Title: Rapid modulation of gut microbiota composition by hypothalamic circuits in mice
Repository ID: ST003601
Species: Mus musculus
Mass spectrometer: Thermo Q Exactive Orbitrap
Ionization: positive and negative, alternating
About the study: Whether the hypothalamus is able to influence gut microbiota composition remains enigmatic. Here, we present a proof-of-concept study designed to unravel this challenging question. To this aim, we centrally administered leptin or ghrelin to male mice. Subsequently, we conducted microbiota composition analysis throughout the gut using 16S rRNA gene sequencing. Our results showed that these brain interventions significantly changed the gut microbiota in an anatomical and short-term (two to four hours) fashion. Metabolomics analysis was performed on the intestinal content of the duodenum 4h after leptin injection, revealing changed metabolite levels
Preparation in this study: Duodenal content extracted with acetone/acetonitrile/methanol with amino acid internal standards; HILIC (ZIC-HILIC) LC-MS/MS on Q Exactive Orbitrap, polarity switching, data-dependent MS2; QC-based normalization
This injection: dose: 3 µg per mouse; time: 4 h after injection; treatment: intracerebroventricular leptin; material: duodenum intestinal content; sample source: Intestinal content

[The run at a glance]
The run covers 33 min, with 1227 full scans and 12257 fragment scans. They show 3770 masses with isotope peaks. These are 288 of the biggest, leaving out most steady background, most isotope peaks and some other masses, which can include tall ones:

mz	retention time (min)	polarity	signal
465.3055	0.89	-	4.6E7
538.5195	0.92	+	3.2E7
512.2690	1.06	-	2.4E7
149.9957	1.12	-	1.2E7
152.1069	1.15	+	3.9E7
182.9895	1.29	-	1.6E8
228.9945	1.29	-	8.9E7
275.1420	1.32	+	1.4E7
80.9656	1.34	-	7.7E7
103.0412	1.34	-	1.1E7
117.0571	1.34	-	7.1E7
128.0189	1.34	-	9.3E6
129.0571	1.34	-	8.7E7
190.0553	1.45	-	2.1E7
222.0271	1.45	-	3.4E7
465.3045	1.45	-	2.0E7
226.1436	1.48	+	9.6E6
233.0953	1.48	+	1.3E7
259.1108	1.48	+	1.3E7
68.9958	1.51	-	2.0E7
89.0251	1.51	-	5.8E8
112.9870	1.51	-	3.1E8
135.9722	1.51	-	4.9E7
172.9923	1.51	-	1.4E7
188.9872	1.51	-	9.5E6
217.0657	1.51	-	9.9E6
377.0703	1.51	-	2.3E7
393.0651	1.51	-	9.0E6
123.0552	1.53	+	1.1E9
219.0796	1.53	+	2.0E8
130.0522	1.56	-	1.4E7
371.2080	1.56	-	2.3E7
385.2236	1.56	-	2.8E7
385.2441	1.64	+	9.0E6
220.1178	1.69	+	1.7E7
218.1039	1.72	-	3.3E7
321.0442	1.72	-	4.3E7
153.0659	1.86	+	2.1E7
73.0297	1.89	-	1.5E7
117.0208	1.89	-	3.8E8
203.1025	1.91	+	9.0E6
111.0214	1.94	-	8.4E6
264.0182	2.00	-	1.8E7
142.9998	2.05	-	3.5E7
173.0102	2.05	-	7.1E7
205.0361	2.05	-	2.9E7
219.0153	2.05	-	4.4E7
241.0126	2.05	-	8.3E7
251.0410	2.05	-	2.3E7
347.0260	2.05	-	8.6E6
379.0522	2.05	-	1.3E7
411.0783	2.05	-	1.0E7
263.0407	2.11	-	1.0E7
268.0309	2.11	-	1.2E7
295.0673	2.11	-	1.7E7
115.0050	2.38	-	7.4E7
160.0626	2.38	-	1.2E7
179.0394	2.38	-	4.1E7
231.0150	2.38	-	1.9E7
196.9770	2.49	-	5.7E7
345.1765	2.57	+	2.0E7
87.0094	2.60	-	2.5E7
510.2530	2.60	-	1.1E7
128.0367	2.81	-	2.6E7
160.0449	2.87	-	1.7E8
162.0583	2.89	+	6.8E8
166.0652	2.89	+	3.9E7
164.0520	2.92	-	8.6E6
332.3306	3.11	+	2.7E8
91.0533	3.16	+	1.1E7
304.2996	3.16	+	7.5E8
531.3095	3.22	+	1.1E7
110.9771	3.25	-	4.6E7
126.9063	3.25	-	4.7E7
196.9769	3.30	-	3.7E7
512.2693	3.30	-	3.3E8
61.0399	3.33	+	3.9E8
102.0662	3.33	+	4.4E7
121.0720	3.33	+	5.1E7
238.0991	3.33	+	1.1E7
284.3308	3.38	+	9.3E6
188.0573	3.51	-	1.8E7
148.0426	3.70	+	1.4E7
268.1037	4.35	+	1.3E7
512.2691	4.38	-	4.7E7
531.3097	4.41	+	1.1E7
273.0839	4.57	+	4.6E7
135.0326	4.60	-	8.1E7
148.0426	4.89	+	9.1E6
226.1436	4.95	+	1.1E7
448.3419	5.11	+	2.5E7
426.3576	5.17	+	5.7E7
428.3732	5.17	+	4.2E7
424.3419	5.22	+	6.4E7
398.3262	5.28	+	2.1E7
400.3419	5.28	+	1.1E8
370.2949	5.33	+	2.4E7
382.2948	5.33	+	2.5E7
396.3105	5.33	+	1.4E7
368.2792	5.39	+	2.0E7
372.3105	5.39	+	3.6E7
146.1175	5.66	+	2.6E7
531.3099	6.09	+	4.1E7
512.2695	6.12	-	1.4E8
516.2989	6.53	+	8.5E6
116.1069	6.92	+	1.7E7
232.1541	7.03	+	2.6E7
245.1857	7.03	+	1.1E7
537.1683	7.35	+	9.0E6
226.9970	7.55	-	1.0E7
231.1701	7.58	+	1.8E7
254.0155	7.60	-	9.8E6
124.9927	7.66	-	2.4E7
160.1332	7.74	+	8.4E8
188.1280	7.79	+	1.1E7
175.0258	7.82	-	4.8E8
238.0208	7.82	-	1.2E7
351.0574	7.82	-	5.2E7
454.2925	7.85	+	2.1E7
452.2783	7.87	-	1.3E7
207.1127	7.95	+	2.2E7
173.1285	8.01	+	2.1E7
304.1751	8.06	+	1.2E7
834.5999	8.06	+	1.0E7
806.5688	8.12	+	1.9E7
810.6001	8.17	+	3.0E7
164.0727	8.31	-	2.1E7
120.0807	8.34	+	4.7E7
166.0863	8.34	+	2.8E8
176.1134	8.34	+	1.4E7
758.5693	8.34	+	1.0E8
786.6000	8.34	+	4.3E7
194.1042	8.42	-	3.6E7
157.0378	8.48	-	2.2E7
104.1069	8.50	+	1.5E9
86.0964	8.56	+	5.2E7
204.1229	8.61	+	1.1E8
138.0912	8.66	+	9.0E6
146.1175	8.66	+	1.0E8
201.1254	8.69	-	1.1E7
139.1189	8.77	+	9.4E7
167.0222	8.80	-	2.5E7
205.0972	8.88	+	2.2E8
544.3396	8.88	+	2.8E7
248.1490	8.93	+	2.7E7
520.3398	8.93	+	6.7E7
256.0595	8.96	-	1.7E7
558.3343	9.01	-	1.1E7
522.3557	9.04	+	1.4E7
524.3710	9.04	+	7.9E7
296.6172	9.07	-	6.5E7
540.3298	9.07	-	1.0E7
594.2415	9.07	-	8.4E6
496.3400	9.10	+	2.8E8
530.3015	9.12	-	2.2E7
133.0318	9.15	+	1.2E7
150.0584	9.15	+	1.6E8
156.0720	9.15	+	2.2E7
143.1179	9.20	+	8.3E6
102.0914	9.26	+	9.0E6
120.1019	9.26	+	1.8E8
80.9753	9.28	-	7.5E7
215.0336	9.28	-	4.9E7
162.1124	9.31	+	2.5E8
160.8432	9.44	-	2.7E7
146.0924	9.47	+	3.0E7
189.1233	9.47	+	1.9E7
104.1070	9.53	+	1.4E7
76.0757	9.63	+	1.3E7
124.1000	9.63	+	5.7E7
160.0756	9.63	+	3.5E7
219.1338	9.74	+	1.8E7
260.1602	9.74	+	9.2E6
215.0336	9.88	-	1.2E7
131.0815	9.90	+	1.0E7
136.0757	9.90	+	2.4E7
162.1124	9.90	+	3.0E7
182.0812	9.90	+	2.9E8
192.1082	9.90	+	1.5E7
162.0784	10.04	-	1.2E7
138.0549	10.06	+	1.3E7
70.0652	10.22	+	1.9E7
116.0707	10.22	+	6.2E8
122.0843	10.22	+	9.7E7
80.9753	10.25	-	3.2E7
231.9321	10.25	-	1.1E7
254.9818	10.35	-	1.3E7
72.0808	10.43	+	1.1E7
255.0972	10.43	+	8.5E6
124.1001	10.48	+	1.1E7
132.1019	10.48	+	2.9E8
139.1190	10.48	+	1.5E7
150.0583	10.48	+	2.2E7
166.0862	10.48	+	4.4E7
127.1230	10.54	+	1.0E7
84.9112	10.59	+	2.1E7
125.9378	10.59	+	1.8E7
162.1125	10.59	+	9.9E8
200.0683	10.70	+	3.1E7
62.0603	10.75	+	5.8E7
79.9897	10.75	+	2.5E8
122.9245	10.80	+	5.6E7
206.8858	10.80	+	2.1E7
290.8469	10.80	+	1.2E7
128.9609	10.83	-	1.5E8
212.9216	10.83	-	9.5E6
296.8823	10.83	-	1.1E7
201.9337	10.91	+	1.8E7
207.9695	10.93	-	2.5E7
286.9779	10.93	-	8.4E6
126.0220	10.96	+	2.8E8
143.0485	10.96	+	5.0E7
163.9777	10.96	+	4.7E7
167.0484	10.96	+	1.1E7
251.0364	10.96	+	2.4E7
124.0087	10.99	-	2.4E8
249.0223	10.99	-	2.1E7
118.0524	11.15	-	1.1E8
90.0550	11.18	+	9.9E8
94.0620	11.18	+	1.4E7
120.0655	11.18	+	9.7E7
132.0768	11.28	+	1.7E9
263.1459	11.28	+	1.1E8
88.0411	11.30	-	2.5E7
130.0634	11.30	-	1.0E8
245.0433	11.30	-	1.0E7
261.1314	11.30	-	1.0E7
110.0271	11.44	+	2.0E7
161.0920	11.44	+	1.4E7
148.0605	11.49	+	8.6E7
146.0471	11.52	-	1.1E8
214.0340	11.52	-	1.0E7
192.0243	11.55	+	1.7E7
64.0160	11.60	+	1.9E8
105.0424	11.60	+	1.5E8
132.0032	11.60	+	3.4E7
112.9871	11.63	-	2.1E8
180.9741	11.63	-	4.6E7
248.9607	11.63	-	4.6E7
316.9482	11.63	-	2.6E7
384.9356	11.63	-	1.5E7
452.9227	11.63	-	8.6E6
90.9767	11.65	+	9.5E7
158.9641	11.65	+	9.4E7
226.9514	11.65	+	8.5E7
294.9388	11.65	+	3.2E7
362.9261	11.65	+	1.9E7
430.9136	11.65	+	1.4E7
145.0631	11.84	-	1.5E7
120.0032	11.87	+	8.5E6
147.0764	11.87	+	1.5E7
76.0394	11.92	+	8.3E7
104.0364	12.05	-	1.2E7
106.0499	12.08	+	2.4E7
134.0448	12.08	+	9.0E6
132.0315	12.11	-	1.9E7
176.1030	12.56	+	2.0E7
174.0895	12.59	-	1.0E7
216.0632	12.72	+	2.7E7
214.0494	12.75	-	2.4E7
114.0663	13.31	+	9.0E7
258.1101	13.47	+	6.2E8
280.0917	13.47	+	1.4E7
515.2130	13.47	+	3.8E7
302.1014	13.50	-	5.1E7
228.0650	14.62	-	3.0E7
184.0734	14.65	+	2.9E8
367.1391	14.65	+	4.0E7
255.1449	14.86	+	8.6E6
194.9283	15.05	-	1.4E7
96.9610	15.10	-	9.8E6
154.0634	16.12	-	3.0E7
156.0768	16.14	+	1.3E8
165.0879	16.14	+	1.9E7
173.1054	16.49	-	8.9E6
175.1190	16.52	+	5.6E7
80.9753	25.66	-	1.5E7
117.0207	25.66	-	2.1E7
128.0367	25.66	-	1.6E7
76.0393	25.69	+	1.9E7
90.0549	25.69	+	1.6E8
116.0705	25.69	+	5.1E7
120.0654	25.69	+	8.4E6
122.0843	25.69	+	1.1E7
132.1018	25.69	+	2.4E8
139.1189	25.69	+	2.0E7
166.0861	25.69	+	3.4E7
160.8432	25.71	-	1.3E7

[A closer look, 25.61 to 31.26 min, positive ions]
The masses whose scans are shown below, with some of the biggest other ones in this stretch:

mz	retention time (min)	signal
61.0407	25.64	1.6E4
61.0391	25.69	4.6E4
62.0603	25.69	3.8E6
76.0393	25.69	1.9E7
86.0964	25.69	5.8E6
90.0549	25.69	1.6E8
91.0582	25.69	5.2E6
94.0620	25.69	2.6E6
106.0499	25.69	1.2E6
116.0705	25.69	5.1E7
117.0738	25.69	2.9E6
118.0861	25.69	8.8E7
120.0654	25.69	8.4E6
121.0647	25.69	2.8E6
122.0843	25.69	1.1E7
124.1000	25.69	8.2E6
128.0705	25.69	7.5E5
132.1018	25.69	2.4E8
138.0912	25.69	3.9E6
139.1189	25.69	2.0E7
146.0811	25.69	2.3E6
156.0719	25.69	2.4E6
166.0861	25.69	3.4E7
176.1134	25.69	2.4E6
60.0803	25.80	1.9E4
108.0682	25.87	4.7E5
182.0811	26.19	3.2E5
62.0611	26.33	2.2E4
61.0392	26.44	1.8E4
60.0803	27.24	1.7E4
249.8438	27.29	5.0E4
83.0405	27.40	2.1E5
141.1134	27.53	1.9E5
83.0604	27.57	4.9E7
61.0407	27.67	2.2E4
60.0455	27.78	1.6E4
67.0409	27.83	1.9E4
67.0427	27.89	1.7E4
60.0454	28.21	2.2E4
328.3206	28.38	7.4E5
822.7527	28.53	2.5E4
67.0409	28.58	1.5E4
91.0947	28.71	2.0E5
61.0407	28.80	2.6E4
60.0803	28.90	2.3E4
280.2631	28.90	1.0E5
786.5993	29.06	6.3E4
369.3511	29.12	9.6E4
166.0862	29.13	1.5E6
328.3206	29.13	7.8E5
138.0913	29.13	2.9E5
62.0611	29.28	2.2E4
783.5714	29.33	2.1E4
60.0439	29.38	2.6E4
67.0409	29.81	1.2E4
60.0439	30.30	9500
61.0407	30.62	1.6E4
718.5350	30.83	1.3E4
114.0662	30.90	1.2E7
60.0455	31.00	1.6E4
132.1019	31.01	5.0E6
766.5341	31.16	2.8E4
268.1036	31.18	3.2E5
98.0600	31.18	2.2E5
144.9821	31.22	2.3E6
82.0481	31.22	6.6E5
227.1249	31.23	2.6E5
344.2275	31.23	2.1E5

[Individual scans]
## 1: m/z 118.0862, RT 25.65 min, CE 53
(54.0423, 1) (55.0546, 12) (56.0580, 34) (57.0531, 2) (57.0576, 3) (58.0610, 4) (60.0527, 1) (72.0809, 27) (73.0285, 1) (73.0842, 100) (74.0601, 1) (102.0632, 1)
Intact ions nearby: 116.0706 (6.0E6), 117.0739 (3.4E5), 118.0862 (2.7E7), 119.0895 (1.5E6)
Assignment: Ion formula C5H12NO2+; adduct and structure open. Much of the strong signal is not assigned to this ion.

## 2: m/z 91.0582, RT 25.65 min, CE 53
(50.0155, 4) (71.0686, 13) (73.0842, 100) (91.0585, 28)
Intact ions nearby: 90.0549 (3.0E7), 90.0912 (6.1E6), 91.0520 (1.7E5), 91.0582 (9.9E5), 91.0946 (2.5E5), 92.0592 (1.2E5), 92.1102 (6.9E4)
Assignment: Tentative composition C3H8NO2+. What was isolated is the M+1 isotope of that ion.

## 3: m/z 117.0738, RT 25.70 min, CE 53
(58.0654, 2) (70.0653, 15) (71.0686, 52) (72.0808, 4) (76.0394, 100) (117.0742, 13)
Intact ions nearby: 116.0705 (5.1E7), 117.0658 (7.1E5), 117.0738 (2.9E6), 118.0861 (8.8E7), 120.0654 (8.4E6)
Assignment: [M+H]+ of C5H9NO2; best candidate, uncertain: Proline, O=C(O)C1CCCN1. What was isolated is the M+1 isotope of that ion. (p = 0.66)

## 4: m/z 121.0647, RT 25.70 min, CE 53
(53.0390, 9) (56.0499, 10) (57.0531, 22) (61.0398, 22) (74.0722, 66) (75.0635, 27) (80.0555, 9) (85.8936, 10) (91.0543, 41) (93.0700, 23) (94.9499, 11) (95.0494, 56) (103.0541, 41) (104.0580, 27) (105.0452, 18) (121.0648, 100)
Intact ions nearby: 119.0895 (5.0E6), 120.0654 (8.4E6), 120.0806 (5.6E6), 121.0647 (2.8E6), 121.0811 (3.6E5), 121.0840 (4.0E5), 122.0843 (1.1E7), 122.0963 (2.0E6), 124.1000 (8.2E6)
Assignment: Ion formula C8H9O+; adduct and structure open. This ion alone may not settle the call.

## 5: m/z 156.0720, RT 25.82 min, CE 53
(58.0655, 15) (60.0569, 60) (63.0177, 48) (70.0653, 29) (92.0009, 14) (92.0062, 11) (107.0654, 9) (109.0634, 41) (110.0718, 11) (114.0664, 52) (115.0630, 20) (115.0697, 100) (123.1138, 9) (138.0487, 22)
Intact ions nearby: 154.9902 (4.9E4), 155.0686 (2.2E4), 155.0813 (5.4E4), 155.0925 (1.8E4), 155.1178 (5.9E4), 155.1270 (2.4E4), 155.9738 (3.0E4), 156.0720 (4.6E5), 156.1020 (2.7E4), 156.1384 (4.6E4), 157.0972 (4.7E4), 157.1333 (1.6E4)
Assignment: Formula: undetermined. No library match.

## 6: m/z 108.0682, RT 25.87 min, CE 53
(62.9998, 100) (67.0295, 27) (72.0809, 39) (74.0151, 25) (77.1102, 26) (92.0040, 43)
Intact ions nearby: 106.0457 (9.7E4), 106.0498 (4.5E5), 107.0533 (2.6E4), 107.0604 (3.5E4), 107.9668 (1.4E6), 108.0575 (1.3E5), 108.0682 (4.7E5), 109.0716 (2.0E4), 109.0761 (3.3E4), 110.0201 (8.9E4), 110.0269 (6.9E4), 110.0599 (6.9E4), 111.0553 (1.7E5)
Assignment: Small ions: 67.0295 C3H3N2+. Formula: undetermined. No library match. The spectrum may be mixed.

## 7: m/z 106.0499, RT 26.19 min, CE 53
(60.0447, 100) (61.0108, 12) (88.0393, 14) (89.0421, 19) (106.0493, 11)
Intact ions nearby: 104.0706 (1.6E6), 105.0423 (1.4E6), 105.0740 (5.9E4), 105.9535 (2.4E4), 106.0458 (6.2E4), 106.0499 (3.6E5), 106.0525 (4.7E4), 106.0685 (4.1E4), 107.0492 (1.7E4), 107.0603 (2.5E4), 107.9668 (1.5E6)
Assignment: Likely SERINE, NC(CO)C(=O)O (C3H7NO3, [M+H]+). (p = 0.79).
Chance of each structure for C3H7NO3 [M+H]+:
SERINE, NC(CO)C(=O)O (79%)
something else (21%)
Peak formulas, by exact mass:
m/z 60.0447 C2H6NO+ (loss of CH2O2)
m/z 88.0393 C3H6NO2+ (loss of H2O)
m/z 106.0493 C3H8NO3+ (precursor)

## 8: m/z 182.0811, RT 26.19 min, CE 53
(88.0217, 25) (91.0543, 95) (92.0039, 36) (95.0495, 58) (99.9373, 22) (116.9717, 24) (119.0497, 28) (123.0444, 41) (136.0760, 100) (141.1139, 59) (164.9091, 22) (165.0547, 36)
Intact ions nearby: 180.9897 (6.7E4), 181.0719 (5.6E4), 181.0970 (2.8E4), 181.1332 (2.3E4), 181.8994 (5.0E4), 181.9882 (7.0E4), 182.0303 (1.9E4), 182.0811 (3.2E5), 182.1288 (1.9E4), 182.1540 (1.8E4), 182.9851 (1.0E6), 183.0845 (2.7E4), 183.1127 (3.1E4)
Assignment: [M+H]+ of C9H11NO3; probably Tyrosine, NC(Cc1ccc(O)cc1)C(=O)O or a near isomer. (p = 0.85). Class: Carboxylic acids and derivatives.
Chance of each structure for C9H11NO3 [M+H]+:
Tyrosine, NC(Cc1ccc(O)cc1)C(=O)O (42%)
something else (58%)
Peak formulas, by exact mass:
m/z 91.0543 C7H7+ (loss of C2H5NO3)
m/z 95.0495 C6H7O+ (loss of C3H5NO2)
m/z 119.0497 C8H7O+ (loss of CH5NO2)
m/z 123.0444 C7H7O2+ (loss of C2H5NO)
m/z 136.0760 C8H10NO+ (loss of CH2O2)
m/z 165.0547 C9H9O3+ (loss of NH3)

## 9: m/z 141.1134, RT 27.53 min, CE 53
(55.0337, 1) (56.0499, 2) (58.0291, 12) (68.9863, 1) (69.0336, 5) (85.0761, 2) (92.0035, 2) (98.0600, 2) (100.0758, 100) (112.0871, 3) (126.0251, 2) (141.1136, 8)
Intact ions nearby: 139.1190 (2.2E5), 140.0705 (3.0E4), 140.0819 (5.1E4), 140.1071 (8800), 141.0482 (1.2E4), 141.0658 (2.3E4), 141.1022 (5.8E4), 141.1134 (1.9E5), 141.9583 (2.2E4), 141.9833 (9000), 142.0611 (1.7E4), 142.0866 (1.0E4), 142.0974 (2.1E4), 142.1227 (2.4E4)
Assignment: Tentative composition C6H13N4+. This scan alone may not settle the call.

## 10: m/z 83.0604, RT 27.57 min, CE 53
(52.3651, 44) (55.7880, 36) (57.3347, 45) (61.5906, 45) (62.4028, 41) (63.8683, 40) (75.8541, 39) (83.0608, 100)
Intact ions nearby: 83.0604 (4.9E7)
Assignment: Ion formula C4H7N2+; adduct and structure open. This scan alone may not settle the call. Much of the strong signal is not assigned to this ion.

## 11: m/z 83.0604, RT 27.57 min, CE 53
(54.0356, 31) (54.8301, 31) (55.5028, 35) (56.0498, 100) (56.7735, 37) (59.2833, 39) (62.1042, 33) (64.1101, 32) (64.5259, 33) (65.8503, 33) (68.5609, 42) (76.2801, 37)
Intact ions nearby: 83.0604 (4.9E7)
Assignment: Ion formula C4H7N2+; adduct and structure open. This scan alone may not settle the call. Much of the strong signal is not assigned to this ion.

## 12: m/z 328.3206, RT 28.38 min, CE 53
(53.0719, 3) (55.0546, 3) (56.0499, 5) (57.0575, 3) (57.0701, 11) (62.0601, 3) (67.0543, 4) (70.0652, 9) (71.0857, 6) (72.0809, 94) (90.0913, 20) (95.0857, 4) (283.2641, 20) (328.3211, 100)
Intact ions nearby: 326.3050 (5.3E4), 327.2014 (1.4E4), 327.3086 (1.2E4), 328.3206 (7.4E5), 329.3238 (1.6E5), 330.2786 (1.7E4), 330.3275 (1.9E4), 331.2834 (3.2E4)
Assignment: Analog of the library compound (CCCCCCCCCCCCCCCC(=O)NC(C(=O)O)C(C)C); mass difference -27.9949, -CO. Ion C20H42NO2+, neutral C20H41NO2. The link is tentative.
Peak formulas, by exact mass:
m/z 55.0546 C4H7+
m/z 57.0701 C4H9+
m/z 67.0543 C5H7+
m/z 70.0652 C4H8N+
m/z 71.0857 C5H11+
m/z 72.0809 C4H10N+
m/z 90.0913 C4H12NO+
m/z 95.0857 C7H11+
m/z 328.3211 C20H42NO2+ (precursor)

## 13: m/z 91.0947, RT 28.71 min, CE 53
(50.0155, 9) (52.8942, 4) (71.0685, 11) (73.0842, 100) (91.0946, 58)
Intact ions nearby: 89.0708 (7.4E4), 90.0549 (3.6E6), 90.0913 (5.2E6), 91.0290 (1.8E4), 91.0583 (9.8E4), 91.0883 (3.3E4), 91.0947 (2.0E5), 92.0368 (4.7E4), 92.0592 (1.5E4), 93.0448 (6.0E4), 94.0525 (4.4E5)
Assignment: Ion formula C4H12NO+; adduct and structure open. What was isolated is the M+1 isotope of that ion.

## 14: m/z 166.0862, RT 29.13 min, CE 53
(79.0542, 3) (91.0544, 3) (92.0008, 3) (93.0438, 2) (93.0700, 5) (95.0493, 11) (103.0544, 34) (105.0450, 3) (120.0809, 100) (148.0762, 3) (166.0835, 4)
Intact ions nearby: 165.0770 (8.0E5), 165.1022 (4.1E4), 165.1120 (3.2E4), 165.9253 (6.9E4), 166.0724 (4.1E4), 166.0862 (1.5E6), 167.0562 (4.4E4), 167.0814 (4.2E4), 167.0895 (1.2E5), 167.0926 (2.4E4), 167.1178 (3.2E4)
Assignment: Putatively Phenylalanine (C9H11NO2, [M+H]+): NC(Cc1ccccc1)C(=O)O.
Peak formulas, by exact mass:
m/z 79.0542 C6H7+ from *c1ccccc1
m/z 91.0544 C7H7+ benzyl/tropylium
m/z 93.0700 C7H9+ from *Cc1ccccc1
m/z 95.0493 C6H7O+ (loss of C3H5NO)
m/z 103.0544 C8H7+ (loss of CH5NO2)
m/z 120.0809 C8H10N+ phenylalanine immonium

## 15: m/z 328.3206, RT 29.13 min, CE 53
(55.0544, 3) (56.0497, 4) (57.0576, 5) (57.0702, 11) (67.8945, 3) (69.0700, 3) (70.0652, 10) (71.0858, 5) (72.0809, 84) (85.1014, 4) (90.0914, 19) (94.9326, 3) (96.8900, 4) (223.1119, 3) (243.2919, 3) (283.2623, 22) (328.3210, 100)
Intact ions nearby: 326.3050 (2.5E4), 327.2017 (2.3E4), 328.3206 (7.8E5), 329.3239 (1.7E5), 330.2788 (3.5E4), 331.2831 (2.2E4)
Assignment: Ion C20H42NO2+, likely [M+H]+ of C20H41NO2; structure open. (p = 0.96). Class: Fatty Acyls.
Chance of each structure for C20H41NO2 [M+H]+:
2-(dimethylamino)ethyl hexadecanoate, CCCCCCCCCCCCCCCC(=O)OCCN(C)C (16%)
1-(dimethylamino)ethyl hexadecanoate, CCCCCCCCCCCCCCCC(=O)OC(C)N(C)C (9%)
something else (75%)
Peak formulas, by exact mass:
m/z 55.0544 C4H7+
m/z 56.0497 C3H6N+
m/z 57.0702 C4H9+
m/z 70.0652 C4H8N+
m/z 71.0858 C5H11+
m/z 72.0809 C4H10N+
m/z 85.1014 C6H13+
m/z 90.0914 C4H12NO+
m/z 328.3210 C20H42NO2+ (precursor)

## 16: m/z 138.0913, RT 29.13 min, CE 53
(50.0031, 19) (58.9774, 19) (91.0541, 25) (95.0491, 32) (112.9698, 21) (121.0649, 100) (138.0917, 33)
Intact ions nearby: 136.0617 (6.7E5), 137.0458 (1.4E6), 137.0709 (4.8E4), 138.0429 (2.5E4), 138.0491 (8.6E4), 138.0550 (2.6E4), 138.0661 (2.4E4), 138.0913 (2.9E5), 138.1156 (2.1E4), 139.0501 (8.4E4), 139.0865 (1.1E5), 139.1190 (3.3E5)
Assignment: Ion formula C8H12NO+; adduct and structure open. (p = 1.00).
Chance of each structure for C8H11NO [M+H]+:
Tyramine, NCCc1ccc(O)cc1 (16%)
Phenoxyethylamine, NCCOc1ccccc1 (6%)
m-Tyramine, NCCc1cccc(O)c1 (4%)
2-(2-aminoethyl)phenol, NCCc1ccccc1O (3%)
something else (71%)
Peak formulas, by exact mass:
m/z 50.0031 C3N+ (loss of C5H12O)
m/z 91.0541 C7H7+ (loss of CH5NO)
m/z 95.0491 C6H7O+ (loss of C2H5N)
m/z 121.0649 C8H9O+ (loss of NH3)
m/z 138.0917 C8H12NO+ (precursor)

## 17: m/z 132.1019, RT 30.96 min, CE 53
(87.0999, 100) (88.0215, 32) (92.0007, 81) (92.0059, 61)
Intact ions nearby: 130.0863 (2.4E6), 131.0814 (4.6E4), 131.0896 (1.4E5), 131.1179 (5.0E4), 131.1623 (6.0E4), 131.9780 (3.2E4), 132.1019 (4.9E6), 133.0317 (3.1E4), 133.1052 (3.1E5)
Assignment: Ion formula C6H14NO2+; adduct and structure open. Much of the strong signal is not assigned to this ion.

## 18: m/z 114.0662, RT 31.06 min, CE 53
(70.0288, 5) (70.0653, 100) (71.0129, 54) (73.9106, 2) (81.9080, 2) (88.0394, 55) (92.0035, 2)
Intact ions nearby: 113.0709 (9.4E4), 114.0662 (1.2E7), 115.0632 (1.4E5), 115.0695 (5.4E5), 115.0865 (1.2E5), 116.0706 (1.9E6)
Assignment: Ion C4H8N3O+, likely [M+H]+ of C4H7N3O; structure open.

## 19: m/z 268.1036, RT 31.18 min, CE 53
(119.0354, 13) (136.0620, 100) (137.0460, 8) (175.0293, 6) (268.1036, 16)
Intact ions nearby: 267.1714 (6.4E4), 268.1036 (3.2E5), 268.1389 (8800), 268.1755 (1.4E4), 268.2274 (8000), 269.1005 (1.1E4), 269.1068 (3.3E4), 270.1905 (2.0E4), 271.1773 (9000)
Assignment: Likely Adenosine, Nc1ncnc2c1ncn2C1OC(CO)C(O)C1O (C10H13N5O4, [M+H]+). (p = 0.84). Class: Purine nucleosides.
Chance of each structure for C10H13N5O4 [M+H]+:
Adenosine, Nc1ncnc2c1ncn2C1OC(CO)C(O)C1O (84%)
something else (16%)
Peak formulas, by exact mass:
m/z 119.0354 C5H3N4+ (loss of C5H11NO4)
m/z 136.0620 C5H6N5+ protonated adenine
m/z 137.0460 C5H5N4O+ (loss of C5H9NO3)
m/z 268.1036 C10H14N5O4+ (precursor)

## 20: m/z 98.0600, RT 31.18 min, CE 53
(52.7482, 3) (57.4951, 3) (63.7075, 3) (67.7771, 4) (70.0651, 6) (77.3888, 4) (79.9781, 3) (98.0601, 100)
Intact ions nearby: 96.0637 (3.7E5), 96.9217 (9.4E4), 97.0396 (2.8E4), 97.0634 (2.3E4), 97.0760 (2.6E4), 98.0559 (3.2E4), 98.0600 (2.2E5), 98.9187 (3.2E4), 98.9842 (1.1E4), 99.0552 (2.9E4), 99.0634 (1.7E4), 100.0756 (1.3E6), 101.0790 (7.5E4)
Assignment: Ion formula C5H8NO+; adduct and structure open. This scan alone may not settle the call.

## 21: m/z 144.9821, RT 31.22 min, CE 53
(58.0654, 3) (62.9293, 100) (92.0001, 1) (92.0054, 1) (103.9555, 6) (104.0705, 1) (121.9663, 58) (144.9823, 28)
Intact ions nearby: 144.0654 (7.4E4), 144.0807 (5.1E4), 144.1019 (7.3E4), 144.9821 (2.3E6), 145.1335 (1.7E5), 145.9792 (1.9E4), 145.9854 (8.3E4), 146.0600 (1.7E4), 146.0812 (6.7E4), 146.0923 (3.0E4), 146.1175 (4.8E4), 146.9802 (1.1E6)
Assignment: Likely inorganic or metal-containing ion. (p = 0.80)

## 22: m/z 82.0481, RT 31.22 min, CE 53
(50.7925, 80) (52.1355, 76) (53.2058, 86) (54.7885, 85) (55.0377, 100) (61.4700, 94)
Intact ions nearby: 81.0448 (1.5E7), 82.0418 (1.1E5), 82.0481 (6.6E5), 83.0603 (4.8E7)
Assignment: Ion formula C4H5N2+; adduct and structure open. What was isolated is the M+1 isotope of that ion.

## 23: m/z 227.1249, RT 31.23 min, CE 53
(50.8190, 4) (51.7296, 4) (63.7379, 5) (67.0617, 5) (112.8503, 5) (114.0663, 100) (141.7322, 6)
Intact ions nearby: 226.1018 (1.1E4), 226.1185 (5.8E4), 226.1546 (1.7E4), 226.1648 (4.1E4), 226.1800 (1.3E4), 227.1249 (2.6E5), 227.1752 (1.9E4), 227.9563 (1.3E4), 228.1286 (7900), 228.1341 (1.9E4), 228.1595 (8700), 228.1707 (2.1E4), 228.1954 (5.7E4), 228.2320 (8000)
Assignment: Ion formula C8H15N6O2+; adduct and structure open. This scan alone may not settle the call. (p = 0.96).
Peak formulas, by exact mass:
m/z 114.0663 C4H8N3O+ (loss of C4H7N3O)

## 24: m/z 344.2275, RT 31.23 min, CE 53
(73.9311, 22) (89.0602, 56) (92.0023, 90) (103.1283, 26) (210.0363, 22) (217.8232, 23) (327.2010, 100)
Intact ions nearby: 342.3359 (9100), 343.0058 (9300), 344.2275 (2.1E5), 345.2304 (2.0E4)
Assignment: Ion formula C14H34NO8+; adduct and structure open. This scan alone may not settle the call. Much of the strong signal is not assigned to this ion.

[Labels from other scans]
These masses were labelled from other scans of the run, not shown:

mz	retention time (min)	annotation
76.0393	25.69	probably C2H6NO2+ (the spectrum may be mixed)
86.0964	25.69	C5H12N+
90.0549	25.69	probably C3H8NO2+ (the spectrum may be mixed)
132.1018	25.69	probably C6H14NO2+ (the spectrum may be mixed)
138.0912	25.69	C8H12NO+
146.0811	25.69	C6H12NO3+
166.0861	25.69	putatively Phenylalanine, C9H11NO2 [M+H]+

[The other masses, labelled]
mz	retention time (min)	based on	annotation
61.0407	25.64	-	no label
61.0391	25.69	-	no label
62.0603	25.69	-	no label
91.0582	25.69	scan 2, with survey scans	probably an isotope peak of 90.0549
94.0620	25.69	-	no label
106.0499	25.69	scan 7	likely SERINE, C3H7NO3 [M+H]+
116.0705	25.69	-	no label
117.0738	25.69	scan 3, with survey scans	probably an isotope peak of 116.0705
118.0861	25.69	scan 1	probably C5H12NO2+ (the spectrum may be mixed)
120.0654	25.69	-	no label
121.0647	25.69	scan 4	probably C8H9O+
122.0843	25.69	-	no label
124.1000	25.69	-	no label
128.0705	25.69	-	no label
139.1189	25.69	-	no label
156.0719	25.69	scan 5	no label
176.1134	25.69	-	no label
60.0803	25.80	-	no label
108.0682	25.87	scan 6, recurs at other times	no label (perhaps background, or a peak's tail)
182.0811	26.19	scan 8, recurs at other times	likely Tyrosine or an isomer, C9H11NO3 [M+H]+ (perhaps background, or a peak's tail)
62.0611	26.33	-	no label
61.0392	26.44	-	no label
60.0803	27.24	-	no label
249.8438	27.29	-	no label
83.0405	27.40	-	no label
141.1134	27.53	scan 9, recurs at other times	tentatively C6H13N4+ (perhaps background, or a peak's tail)
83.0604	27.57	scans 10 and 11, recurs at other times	probably C4H7N2+ (the spectrum may be mixed) (perhaps background, or a peak's tail)
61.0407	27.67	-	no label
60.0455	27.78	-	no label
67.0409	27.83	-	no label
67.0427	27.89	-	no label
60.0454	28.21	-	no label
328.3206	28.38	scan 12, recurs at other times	C20H42NO2+ (perhaps background, or a peak's tail)
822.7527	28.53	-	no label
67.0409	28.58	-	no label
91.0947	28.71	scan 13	perhaps an isotope peak of C4H12NO+
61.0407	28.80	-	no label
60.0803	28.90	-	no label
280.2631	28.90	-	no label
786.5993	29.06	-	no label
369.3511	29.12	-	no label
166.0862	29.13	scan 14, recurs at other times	putatively Phenylalanine, C9H11NO2 [M+H]+ (perhaps background, or a peak's tail)
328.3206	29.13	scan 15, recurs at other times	probably C20H41NO2 [M+H]+ (perhaps background, or a peak's tail)
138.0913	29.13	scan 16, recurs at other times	C8H12NO+ (perhaps background, or a peak's tail)
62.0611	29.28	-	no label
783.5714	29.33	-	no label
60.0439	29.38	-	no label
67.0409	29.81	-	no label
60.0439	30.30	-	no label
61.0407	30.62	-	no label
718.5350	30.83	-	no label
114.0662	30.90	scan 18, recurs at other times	probably C4H7N3O [M+H]+ (perhaps background, or a peak's tail)
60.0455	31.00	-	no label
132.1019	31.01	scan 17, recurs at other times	probably C6H14NO2+ (the spectrum may be mixed) (perhaps background, or a peak's tail)
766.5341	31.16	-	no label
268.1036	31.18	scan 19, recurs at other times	likely Adenosine, C10H13N5O4 [M+H]+ (perhaps background, or a peak's tail)
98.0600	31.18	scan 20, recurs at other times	probably C5H8NO+ (perhaps background, or a peak's tail)
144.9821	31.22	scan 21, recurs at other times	probably an inorganic or metal-containing ion (perhaps background, or a peak's tail)
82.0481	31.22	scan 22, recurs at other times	perhaps an isotope peak of C4H5N2+ (perhaps background, or a peak's tail)
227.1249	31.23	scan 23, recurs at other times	probably C8H15N6O2+ (perhaps background, or a peak's tail)
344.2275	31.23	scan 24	probably C14H34NO8+ (the spectrum may be mixed)